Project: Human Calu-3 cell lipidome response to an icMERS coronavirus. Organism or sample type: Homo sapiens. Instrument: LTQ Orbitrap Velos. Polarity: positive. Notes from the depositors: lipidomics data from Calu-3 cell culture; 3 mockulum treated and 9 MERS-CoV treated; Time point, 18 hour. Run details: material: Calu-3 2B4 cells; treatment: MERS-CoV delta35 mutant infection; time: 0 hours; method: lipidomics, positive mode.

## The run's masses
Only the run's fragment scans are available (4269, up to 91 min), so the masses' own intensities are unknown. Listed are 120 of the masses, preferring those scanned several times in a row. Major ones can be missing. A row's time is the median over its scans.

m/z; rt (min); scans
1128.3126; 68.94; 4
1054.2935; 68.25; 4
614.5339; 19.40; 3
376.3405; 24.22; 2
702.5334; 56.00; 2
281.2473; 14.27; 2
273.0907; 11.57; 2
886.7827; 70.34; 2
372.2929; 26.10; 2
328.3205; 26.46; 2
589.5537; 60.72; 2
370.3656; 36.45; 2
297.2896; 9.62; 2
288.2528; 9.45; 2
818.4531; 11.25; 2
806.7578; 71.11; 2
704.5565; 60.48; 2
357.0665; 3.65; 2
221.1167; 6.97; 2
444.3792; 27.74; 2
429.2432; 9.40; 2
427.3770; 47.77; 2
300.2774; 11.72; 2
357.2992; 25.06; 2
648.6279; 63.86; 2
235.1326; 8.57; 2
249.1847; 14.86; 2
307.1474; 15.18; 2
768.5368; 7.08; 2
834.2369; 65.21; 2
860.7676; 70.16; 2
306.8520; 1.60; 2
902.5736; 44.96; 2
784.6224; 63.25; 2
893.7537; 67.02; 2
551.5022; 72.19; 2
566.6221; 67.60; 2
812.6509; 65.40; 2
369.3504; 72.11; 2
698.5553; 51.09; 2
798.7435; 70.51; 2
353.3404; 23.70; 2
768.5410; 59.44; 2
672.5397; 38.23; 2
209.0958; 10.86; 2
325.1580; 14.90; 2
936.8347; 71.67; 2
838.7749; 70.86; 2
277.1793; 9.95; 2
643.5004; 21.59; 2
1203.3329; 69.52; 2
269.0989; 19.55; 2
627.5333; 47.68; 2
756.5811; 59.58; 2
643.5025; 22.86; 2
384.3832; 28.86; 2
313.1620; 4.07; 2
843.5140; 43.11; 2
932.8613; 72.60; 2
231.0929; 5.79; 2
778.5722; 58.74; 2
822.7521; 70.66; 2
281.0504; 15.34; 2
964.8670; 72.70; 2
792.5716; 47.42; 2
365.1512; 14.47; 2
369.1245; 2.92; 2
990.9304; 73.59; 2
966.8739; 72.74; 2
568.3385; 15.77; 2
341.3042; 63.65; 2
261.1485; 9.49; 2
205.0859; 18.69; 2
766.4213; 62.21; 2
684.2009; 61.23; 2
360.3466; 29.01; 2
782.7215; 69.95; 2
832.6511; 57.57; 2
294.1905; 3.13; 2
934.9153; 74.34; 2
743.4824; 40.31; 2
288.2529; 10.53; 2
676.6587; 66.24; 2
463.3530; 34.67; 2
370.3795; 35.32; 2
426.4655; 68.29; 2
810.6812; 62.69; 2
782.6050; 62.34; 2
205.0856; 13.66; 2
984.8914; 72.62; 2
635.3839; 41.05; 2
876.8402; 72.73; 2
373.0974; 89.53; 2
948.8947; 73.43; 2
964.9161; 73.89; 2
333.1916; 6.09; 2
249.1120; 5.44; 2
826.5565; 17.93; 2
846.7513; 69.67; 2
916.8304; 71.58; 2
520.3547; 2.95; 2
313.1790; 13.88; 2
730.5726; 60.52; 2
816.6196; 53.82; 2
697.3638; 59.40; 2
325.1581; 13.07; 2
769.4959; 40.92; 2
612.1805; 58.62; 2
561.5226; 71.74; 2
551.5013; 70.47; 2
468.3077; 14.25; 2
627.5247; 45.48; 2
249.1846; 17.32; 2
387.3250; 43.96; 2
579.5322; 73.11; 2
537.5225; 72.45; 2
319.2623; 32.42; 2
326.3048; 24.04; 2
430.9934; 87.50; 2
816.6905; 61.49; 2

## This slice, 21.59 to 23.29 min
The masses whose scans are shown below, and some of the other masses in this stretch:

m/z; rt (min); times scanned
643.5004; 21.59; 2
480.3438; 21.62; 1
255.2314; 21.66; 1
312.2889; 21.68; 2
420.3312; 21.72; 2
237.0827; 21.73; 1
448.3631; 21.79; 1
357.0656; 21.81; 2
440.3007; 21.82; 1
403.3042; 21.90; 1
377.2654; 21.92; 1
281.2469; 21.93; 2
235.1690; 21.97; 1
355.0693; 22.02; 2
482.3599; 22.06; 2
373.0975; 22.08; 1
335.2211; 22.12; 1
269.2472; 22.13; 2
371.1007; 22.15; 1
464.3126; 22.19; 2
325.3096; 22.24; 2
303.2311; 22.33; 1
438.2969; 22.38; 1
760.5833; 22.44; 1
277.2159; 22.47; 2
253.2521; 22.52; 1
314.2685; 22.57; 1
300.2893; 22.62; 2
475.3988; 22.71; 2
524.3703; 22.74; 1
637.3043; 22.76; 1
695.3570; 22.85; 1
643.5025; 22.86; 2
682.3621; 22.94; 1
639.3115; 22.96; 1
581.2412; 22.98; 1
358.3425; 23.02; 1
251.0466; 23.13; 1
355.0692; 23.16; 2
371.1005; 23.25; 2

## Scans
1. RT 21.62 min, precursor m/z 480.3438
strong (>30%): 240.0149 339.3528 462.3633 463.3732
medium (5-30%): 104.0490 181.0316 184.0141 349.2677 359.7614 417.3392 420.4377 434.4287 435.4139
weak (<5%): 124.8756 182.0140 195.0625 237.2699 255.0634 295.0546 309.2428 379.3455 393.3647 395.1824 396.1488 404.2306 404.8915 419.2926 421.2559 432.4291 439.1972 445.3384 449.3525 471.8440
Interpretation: Composition C24H51NO6P+; not identified further. This scan alone may not settle the call.

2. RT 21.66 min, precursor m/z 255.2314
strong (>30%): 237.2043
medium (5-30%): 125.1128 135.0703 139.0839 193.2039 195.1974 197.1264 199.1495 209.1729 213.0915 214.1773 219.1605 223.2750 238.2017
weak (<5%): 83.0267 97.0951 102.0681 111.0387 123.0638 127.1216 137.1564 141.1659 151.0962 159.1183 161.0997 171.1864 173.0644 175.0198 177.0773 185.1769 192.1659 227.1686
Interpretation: Composition C16H31O2+; not identified further. This scan alone may not settle the call. Some main peaks are unassigned, so the spectrum may be mixed.

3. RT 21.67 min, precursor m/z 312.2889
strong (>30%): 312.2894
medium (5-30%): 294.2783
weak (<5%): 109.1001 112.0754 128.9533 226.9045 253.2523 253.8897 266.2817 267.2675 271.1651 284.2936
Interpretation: Composition C19H38NO2+; not identified further. (p = 0.97).
Fragment ions: 312.2894 C19H38NO2+ precursor; 294.2783 C19H36NO+; 284.2936 C18H38NO+; 267.2675 C18H35O+; 253.2523 C17H33O+; 112.0754 C6H10NO+; 109.1001 C8H13+

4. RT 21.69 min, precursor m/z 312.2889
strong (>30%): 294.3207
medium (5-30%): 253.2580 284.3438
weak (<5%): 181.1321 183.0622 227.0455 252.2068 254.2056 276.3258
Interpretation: Ion formula probably C19H38NO2+.

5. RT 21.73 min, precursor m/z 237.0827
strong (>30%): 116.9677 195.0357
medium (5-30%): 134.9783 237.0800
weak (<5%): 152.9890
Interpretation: Likely inorganic or metal-containing ion. (p = 0.93)

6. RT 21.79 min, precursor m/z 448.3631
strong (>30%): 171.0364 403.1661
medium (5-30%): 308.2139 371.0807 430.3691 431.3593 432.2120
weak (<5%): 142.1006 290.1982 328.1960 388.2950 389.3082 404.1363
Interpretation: Ion formula probably C24H50NO6+. This scan alone may not settle the call. Some main peaks are unassigned, so the spectrum may be mixed.

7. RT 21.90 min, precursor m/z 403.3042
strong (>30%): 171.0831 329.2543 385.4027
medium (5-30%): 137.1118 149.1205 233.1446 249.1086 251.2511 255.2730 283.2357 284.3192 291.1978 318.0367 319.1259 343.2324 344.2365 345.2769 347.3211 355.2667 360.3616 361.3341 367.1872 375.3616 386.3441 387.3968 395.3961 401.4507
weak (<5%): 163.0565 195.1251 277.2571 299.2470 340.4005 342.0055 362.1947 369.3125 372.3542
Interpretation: Ion formula probably C22H43O6+. This scan alone may not settle the call. Some main peaks are unassigned, so the spectrum may be mixed.

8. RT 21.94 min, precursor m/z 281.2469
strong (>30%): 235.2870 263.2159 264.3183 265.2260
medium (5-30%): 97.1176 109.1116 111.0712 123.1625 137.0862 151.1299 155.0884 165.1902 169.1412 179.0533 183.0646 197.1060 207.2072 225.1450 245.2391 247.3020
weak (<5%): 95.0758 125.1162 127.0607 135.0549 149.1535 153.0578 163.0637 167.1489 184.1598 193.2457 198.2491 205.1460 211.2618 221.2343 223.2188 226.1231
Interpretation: Composition C18H33O2+; not identified further. This scan alone may not settle the call. Some main peaks are unassigned, so the spectrum may be mixed.

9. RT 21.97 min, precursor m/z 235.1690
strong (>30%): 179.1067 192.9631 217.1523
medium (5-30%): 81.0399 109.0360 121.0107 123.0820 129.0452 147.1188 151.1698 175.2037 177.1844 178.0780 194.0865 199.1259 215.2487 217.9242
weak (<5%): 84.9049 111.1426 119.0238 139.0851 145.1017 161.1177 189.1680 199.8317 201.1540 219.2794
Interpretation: Losses from the precursor: C4H8 to 179.1067.

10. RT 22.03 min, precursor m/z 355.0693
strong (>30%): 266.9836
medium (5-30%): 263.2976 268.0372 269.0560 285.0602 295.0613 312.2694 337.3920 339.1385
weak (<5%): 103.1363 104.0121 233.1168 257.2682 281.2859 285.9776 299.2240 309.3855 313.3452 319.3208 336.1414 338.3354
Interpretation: Likely siloxane background ion. This scan alone may not settle the call. (p = 0.93)

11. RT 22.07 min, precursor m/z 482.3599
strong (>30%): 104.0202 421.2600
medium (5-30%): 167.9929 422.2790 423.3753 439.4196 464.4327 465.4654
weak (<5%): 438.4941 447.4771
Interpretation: Composition C24H53NO6P+; not identified further. This scan alone may not settle the call. Some main peaks are unassigned, so the spectrum may be mixed.

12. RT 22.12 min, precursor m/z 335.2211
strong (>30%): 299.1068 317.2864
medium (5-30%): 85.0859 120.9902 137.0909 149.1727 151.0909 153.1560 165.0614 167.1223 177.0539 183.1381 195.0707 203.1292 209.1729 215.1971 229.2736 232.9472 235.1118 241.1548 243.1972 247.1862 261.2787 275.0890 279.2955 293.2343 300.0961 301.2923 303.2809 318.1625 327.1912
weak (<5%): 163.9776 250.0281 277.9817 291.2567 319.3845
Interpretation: Ion formula probably C20H31O4+. This scan alone may not settle the call.

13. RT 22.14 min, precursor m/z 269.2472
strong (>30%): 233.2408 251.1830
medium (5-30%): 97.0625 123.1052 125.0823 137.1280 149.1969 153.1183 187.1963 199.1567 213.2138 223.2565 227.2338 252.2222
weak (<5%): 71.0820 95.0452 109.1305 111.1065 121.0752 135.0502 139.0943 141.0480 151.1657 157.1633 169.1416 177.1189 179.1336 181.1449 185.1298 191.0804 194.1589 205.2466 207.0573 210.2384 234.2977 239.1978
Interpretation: Composition C17H33O2+; not identified further. This scan alone may not settle the call. Some main peaks are unassigned, so the spectrum may be mixed.

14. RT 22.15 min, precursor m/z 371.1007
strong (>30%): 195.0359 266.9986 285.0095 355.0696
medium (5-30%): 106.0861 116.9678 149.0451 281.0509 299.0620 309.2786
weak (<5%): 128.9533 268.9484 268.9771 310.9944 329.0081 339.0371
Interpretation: Likely siloxane background ion. (p = 0.95)

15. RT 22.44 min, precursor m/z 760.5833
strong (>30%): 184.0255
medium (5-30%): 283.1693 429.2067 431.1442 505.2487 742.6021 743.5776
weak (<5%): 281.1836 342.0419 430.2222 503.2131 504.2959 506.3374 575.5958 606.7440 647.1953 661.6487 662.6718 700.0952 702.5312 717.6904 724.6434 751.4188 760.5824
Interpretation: Ion formula probably C42H83NO8P+. This scan alone may not settle the call.

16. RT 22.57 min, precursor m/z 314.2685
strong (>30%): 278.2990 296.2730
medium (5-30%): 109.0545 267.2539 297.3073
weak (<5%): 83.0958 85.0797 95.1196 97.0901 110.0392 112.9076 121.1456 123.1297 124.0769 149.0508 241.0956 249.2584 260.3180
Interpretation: Ion formula probably C18H36NO3+. Some main peaks are unassigned, so the spectrum may be mixed.

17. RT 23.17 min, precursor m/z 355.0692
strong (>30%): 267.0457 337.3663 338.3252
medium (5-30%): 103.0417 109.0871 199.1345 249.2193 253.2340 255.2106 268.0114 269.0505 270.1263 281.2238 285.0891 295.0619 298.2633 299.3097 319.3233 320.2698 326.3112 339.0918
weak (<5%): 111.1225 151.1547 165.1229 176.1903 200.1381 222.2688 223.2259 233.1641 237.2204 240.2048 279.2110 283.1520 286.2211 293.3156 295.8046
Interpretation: Likely siloxane background ion. This scan alone may not settle the call. (p = 0.93)

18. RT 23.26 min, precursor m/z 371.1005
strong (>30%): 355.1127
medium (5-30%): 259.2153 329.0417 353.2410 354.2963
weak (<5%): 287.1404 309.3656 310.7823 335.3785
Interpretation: Likely siloxane background ion. This scan alone may not settle the call. (p = 0.93)

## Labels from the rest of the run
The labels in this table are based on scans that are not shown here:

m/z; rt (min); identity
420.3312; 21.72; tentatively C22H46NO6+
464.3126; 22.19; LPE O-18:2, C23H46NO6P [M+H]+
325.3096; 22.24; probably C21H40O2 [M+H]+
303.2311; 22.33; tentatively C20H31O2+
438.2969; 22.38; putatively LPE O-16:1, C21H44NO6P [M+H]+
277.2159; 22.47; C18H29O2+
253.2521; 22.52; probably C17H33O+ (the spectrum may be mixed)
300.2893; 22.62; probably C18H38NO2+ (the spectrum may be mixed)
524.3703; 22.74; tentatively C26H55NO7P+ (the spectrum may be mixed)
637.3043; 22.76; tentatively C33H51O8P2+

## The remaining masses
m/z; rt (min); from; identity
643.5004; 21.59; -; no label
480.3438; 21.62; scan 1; probably C24H51NO6P+
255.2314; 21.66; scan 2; probably C16H31O2+ (the spectrum may be mixed)
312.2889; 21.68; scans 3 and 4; C19H38NO2+
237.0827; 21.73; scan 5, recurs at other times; probably an inorganic or metal-containing ion (perhaps background, or a peak's tail)
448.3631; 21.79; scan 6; tentatively C24H50NO6+ (the spectrum may be mixed)
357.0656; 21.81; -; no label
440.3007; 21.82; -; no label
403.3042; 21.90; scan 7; tentatively C22H43O6+ (the spectrum may be mixed)
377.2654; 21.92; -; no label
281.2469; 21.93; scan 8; probably C18H33O2+ (the spectrum may be mixed)
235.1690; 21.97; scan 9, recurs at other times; no label (perhaps background, or a peak's tail)
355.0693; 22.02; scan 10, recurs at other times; probably a siloxane background ion (perhaps background, or a peak's tail)
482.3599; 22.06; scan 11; probably C24H53NO6P+ (the spectrum may be mixed)
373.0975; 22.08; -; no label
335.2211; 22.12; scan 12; tentatively C20H31O4+
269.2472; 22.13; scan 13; probably C17H33O2+ (the spectrum may be mixed)
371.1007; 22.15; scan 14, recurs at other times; probably a siloxane background ion (perhaps background, or a peak's tail)
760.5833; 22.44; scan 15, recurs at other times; tentatively C42H83NO8P+ (perhaps background, or a peak's tail)
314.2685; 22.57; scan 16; tentatively C18H36NO3+ (the spectrum may be mixed)
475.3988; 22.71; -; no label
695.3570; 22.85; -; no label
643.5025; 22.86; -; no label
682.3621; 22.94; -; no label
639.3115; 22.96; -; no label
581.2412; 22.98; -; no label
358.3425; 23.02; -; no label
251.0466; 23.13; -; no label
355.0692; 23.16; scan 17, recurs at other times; probably a siloxane background ion (perhaps background, or a peak's tail)
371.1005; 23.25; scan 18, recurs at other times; probably a siloxane background ion (perhaps background, or a peak's tail)